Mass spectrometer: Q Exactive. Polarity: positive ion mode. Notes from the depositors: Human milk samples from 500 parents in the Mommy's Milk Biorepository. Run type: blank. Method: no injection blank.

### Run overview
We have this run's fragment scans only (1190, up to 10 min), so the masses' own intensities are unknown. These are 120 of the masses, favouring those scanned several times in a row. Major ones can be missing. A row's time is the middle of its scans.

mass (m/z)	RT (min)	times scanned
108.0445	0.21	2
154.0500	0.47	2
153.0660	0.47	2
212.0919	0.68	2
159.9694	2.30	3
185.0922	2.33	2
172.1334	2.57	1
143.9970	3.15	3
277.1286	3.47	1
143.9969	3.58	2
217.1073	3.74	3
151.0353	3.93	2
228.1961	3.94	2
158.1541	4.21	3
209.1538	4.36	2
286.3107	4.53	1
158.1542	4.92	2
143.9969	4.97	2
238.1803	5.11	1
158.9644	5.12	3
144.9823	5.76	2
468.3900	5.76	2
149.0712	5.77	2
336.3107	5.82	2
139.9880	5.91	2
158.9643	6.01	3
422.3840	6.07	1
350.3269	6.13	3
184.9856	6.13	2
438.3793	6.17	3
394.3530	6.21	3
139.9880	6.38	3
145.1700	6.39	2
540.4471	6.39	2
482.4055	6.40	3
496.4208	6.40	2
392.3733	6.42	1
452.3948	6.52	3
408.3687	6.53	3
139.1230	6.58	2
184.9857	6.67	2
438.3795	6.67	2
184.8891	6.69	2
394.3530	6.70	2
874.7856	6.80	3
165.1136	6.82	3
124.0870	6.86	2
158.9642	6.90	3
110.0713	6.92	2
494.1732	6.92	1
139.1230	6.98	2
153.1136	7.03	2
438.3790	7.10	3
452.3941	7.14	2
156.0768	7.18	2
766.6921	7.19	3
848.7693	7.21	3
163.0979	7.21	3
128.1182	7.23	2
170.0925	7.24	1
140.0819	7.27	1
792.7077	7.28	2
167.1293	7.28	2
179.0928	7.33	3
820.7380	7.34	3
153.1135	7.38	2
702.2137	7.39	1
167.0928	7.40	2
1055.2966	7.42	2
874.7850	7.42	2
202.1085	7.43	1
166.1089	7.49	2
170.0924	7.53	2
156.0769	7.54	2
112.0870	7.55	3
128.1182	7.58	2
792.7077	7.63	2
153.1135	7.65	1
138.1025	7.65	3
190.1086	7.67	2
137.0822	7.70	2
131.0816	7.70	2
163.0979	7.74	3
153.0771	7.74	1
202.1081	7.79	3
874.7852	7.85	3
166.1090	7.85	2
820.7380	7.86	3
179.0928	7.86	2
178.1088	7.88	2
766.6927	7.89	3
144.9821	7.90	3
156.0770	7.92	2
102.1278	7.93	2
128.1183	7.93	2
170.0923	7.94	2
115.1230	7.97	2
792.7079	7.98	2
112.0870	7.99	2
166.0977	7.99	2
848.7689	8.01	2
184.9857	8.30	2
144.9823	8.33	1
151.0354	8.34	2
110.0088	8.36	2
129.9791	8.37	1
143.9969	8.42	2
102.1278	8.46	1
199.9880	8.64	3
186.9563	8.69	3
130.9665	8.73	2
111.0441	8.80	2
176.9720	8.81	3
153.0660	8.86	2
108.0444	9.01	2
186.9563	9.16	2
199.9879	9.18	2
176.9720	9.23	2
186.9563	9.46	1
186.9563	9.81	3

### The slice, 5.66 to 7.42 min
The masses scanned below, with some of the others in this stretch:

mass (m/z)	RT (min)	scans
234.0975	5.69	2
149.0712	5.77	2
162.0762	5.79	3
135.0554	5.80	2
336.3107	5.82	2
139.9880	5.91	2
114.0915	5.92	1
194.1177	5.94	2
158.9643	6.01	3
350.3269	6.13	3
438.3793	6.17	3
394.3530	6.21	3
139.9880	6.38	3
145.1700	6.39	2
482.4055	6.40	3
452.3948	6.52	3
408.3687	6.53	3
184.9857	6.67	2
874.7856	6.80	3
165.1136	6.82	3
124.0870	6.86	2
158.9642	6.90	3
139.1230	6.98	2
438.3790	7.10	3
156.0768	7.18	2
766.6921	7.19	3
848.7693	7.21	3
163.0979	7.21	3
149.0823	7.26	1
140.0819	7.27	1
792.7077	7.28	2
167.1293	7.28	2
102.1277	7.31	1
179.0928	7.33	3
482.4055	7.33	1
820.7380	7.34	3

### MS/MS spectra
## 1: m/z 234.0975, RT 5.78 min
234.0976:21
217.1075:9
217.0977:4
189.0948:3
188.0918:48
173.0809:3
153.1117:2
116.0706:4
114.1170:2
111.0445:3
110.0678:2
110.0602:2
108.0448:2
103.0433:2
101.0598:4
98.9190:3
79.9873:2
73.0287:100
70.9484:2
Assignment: The ion is C9H16NO6+. (p = 0.99). Likely class: Carboxylic acids and derivatives.
Ranked candidates for C9H15NO6 [M+H]+:
0.42 2-[bis(2-formyloxyethyl)amino]ethyl formate, O=COCCN(CCOC=O)CCOC=O
0.05 3-[bis(2-formyloxyethyl)amino]propanoic acid, O=COCCN(CCOC=O)CCC(=O)O
0.04 3-[bis(2-carboxyethyl)amino]propanoic acid, O=C(O)CCN(CCC(=O)O)CCC(=O)O
0.49 something else
Annotated peaks:
m/z 234.0976 C9H16NO6+ precursor
m/z 188.0918 C8H14NO4+ loss of CH2O2
m/z 101.0598 C5H9O2+
m/z 73.0287 C3H5O2+

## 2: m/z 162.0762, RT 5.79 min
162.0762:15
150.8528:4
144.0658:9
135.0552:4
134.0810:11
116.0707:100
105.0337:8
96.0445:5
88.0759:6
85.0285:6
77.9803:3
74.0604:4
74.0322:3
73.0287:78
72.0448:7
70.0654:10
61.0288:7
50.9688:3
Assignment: The ion is C6H12NO4+. (p = 1.00).
Annotated peaks:
m/z 162.0762 C6H12NO4+ precursor
m/z 144.0658 C6H10NO3+ loss of H2O
m/z 134.0810 C5H12NO3+ loss of CO
m/z 116.0707 C5H10NO2+ loss of CH2O2
m/z 96.0445 C5H6NO+
m/z 88.0759 C4H10NO+ loss of C2H2O3
m/z 85.0285 C4H5O2+ loss of C2H7NO2
m/z 73.0287 C3H5O2+ loss of C3H7NO2
m/z 72.0448 C3H6NO+ loss of C3H6O3
m/z 70.0654 C4H8N+ loss of C2H4O4
m/z 61.0288 C2H5O2+

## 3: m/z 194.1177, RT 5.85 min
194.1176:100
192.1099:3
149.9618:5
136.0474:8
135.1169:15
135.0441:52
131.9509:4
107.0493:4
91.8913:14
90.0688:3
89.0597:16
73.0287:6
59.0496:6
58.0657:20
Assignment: The ion is C11H16NO2+. (p = 0.99).
Ranked candidates:
0.22 (3-carboxyphenyl)methyl-trimethylazanium, C[N+](C)(C)Cc1cccc(C(=O)O)c1 as [M]+
0.17 (4-carboxyphenyl)methyl-trimethylazanium, C[N+](C)(C)Cc1ccc(C(=O)O)cc1 as [M]+
0.11 1,3-Benzodioxolylbutanamine, CCC(N)Cc1ccc2c(c1)OCO2 as [M+H]+
0.03 C[N+](C)(C)CC(=O)c1ccc(O)cc1 as [M]+ (in silico)
0.47 something else
Annotated peaks:
m/z 194.1176 C11H16NO2+ precursor
m/z 135.1169 C10H15+ loss of CHNO2
m/z 135.0441 C8H7O2+ loss of C3H9N
m/z 107.0493 C7H7O+ loss of C4H9NO
m/z 73.0287 C3H5O2+
m/z 59.0496 C3H7O+
m/z 58.0657 C3H8N+

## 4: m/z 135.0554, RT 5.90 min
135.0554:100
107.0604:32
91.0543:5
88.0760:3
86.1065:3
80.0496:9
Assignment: The ion is C7H7N2O+. (p = 1.00).
Annotated peaks:
m/z 135.0554 C7H7N2O+ precursor
m/z 107.0604 C6H7N2+ loss of CO
m/z 80.0496 C5H6N+ loss of C2HNO

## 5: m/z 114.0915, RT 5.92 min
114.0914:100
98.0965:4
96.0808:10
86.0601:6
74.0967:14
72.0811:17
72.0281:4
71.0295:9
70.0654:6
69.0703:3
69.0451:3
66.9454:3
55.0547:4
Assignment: The ion is C6H12NO+. (p = 1.00).
Annotated peaks:
m/z 114.0914 C6H12NO+ precursor
m/z 96.0808 C6H10N+ loss of H2O
m/z 86.0601 C4H8NO+ loss of C2H4
m/z 72.0811 C4H10N+ loss of C2H2O
m/z 70.0654 C4H8N+ loss of C2H4O
m/z 69.0703 C5H9+ loss of CH3NO
m/z 55.0547 C4H7+ loss of C2H5NO

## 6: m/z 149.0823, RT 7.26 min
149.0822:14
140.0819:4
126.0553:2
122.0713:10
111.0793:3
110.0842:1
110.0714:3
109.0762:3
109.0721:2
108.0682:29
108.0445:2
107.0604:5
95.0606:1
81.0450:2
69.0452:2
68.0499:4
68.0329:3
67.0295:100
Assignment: The ion is C7H9N4+. (p = 1.00).
Annotated peaks:
m/z 149.0822 C7H9N4+ precursor
m/z 122.0713 C6H8N3+ loss of HCN
m/z 108.0682 C6H8N2+•
m/z 107.0604 C6H7N2+ loss of CH2N2
m/z 68.0499 C4H6N+ loss of C3H3N3
m/z 67.0295 C3H3N2+ loss of C4H6N2

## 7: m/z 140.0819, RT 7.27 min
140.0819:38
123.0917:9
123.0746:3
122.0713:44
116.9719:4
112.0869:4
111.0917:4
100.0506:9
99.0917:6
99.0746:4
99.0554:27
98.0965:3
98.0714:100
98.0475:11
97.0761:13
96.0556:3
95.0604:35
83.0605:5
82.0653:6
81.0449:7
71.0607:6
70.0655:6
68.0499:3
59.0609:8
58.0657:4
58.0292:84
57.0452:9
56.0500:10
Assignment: Likely formula C6H9N3O ([M+H]+, ion C6H10N3O+). (p = 0.84).
Annotated peaks:
m/z 140.0819 C6H10N3O+ precursor
m/z 122.0713 C6H8N3+ loss of H2O
m/z 100.0506 C3H6N3O+ loss of C3H4
m/z 99.0554 C4H7N2O+ loss of C2H3N
m/z 98.0714 C4H8N3+ loss of C2H2O
m/z 97.0761 C5H9N2+ loss of HNCO
m/z 95.0604 C5H7N2+ loss of CH3NO
m/z 83.0605 C4H7N2+ loss of C2H3NO
m/z 82.0653 C5H8N+ loss of CH2N2O
m/z 81.0449 C4H5N2+ loss of C2H5NO
m/z 71.0607 C3H7N2+ loss of C3H3NO
m/z 70.0655 C4H8N+ loss of C2H2N2O
m/z 59.0609 C2H7N2+ loss of C4H3NO
m/z 58.0292 C2H4NO+ loss of C4H6N2
m/z 57.0452 C2H5N2+ loss of C4H5NO
m/z 56.0500 C3H6N+ loss of C3H4N2O

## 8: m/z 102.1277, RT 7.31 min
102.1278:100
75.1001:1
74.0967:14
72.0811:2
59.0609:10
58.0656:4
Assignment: The ion is C6H16N+. (p = 1.00). Likely class: Organonitrogen compounds. Possibly formed in the source.
Annotated peaks:
m/z 102.1278 C6H16N+ precursor
m/z 74.0967 C4H12N+ loss of C2H4
m/z 72.0811 C4H10N+ loss of C2H6
m/z 58.0656 C3H8N+ loss of C3H8

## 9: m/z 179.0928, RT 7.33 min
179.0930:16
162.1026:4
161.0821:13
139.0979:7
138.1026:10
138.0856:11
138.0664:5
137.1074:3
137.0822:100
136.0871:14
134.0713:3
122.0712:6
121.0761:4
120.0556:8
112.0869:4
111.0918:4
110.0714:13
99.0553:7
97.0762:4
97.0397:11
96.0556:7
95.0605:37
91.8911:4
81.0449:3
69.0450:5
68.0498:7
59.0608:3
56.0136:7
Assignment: The ion is C8H11N4O+. (p = 0.96).
Annotated peaks:
m/z 179.0930 C8H11N4O+ precursor
m/z 161.0821 C8H9N4+ loss of H2O
m/z 138.0664 C6H8N3O+ loss of C2H3N
m/z 137.0822 C6H9N4+ loss of C2H2O
m/z 136.0871 C7H10N3+ loss of HNCO
m/z 122.0712 C6H8N3+ loss of C2H3NO
m/z 121.0761 C7H9N2+ loss of CH2N2O
m/z 120.0556 C6H6N3+ loss of C2H5NO
m/z 112.0869 C5H10N3+ loss of C3HNO
m/z 111.0918 C6H11N2+ loss of C2N2O
m/z 110.0714 C5H8N3+ loss of C3H3NO
m/z 99.0553 C4H7N2O+ loss of C4H4N2
m/z 97.0762 C5H9N2+ loss of C3H2N2O
m/z 97.0397 C4H5N2O+ loss of C4H6N2
m/z 96.0556 C4H6N3+ loss of C4H5NO
m/z 95.0605 C5H7N2+ loss of C3H4N2O
m/z 69.0450 C3H5N2+
m/z 68.0498 C4H6N+
m/z 56.0136 C2H2NO+

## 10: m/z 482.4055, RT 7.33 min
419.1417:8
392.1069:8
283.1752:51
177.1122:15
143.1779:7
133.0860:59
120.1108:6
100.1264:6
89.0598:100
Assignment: Likely formula C25H52O7 ([M+NH4]+, ion C25H56NO7+). (p = 0.92). Likely class: Organooxygen compounds.
Ranked candidates for C25H52O7 [M+NH4]+:
0.28 CCCCCCCCCCCCCOCCOCCOCCOCCOCCOCCO
0.06 CCCCCCCCCCCC(C)OCCOCCOCCOCCOCCOCCO (in silico)
0.66 something else
Annotated peaks:
m/z 283.1752 C12H27O7+

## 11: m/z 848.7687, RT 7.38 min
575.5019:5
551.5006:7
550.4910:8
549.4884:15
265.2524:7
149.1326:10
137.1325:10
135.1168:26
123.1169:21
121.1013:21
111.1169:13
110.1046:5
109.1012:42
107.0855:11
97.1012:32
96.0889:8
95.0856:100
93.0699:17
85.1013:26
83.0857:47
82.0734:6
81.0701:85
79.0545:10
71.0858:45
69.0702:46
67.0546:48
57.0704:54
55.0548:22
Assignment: Tentative composition C53H102NO6+.
Annotated peaks:
m/z 575.5019 C37H67O4+
m/z 549.4884 C35H65O4+
m/z 265.2524 C18H33O+
m/z 149.1326 C11H17+
m/z 137.1325 C10H17+
m/z 135.1168 C10H15+
m/z 123.1169 C9H15+
m/z 121.1013 C9H13+
m/z 111.1169 C8H15+
m/z 109.1012 C8H13+
m/z 107.0855 C8H11+
m/z 97.1012 C7H13+
m/z 95.0856 C7H11+
m/z 93.0699 C7H9+
m/z 85.1013 C6H13+
m/z 83.0857 C6H11+
m/z 81.0701 C6H9+
m/z 79.0545 C6H7+
m/z 71.0858 C5H11+
m/z 69.0702 C5H9+
m/z 67.0546 C5H7+
m/z 57.0704 C4H9+
m/z 55.0548 C4H7+

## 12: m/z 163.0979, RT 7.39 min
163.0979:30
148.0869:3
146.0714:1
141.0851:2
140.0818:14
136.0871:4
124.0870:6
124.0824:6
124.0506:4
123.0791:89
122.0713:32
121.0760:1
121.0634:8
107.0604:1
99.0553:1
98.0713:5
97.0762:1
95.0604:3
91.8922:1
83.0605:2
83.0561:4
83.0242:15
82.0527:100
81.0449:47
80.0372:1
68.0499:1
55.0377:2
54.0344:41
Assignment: The ion is C8H11N4+. (p = 1.00).
Annotated peaks:
m/z 163.0979 C8H11N4+ precursor
m/z 136.0871 C7H10N3+ loss of HCN
m/z 124.0870 C6H10N3+ loss of C2HN
m/z 123.0791 C6H9N3+•
m/z 122.0713 C6H8N3+ loss of C2H3N
m/z 98.0713 C4H8N3+ loss of C4H3N
m/z 81.0449 C4H5N2+ loss of C4H6N2
m/z 54.0344 C3H4N+

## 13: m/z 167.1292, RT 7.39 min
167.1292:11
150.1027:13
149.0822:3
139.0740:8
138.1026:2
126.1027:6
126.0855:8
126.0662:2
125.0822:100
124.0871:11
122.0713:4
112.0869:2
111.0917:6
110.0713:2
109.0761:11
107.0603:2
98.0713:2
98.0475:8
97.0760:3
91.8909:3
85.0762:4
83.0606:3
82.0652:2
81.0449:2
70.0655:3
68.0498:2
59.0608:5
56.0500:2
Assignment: The ion is C8H15N4+. (p = 1.00).
Annotated peaks:
m/z 167.1292 C8H15N4+ precursor
m/z 150.1027 C8H12N3+ loss of NH3
m/z 126.1027 C6H12N3+ loss of C2H3N
m/z 125.0822 C5H9N4+ loss of C3H6
m/z 124.0871 C6H10N3+ loss of C2H5N
m/z 111.0917 C6H11N2+ loss of C2H4N2
m/z 109.0761 C6H9N2+ loss of C2H6N2
m/z 59.0608 C2H7N2+

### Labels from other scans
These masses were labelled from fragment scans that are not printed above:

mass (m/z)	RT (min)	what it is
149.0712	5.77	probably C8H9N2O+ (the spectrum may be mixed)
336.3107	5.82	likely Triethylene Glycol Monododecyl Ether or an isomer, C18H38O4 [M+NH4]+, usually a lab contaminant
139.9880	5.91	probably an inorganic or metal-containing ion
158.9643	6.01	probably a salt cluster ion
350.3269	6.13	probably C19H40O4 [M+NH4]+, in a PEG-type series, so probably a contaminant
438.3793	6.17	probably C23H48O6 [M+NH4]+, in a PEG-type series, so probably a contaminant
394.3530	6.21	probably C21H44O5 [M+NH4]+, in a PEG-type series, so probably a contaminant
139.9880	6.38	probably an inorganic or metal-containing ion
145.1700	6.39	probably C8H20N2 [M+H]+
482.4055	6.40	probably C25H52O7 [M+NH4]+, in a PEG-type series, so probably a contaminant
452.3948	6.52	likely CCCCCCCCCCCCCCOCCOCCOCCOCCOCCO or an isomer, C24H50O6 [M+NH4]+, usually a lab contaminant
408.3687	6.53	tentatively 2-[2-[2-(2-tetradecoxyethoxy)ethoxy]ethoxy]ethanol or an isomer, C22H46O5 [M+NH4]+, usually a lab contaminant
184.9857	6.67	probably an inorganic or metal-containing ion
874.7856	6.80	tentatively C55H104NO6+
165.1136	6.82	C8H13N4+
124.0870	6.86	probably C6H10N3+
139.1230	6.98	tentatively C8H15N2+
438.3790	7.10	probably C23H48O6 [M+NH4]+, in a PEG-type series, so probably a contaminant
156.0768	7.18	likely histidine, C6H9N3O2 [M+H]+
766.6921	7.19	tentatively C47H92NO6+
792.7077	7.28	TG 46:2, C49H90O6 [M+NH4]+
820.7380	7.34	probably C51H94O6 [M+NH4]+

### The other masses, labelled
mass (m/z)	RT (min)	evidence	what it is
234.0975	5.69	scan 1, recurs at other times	C9H16NO6+ (perhaps background, or a peak's tail)
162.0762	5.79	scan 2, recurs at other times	C6H12NO4+ (perhaps background, or a peak's tail)
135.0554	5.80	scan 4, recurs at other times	C7H7N2O+ (perhaps background, or a peak's tail)
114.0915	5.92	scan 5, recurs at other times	C6H12NO+ (perhaps background, or a peak's tail)
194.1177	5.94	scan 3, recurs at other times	C11H16NO2+ (perhaps background, or a peak's tail)
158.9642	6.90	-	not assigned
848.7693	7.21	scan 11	tentatively C53H102NO6+
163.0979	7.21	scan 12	C8H11N4+
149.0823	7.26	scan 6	C7H9N4+
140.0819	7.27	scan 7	probably C6H9N3O [M+H]+
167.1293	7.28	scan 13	C8H15N4+
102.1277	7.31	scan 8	C6H16N+
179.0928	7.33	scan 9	C8H11N4O+
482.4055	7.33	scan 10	probably C25H52O7 [M+NH4]+, in a PEG-type series, so probably a contaminant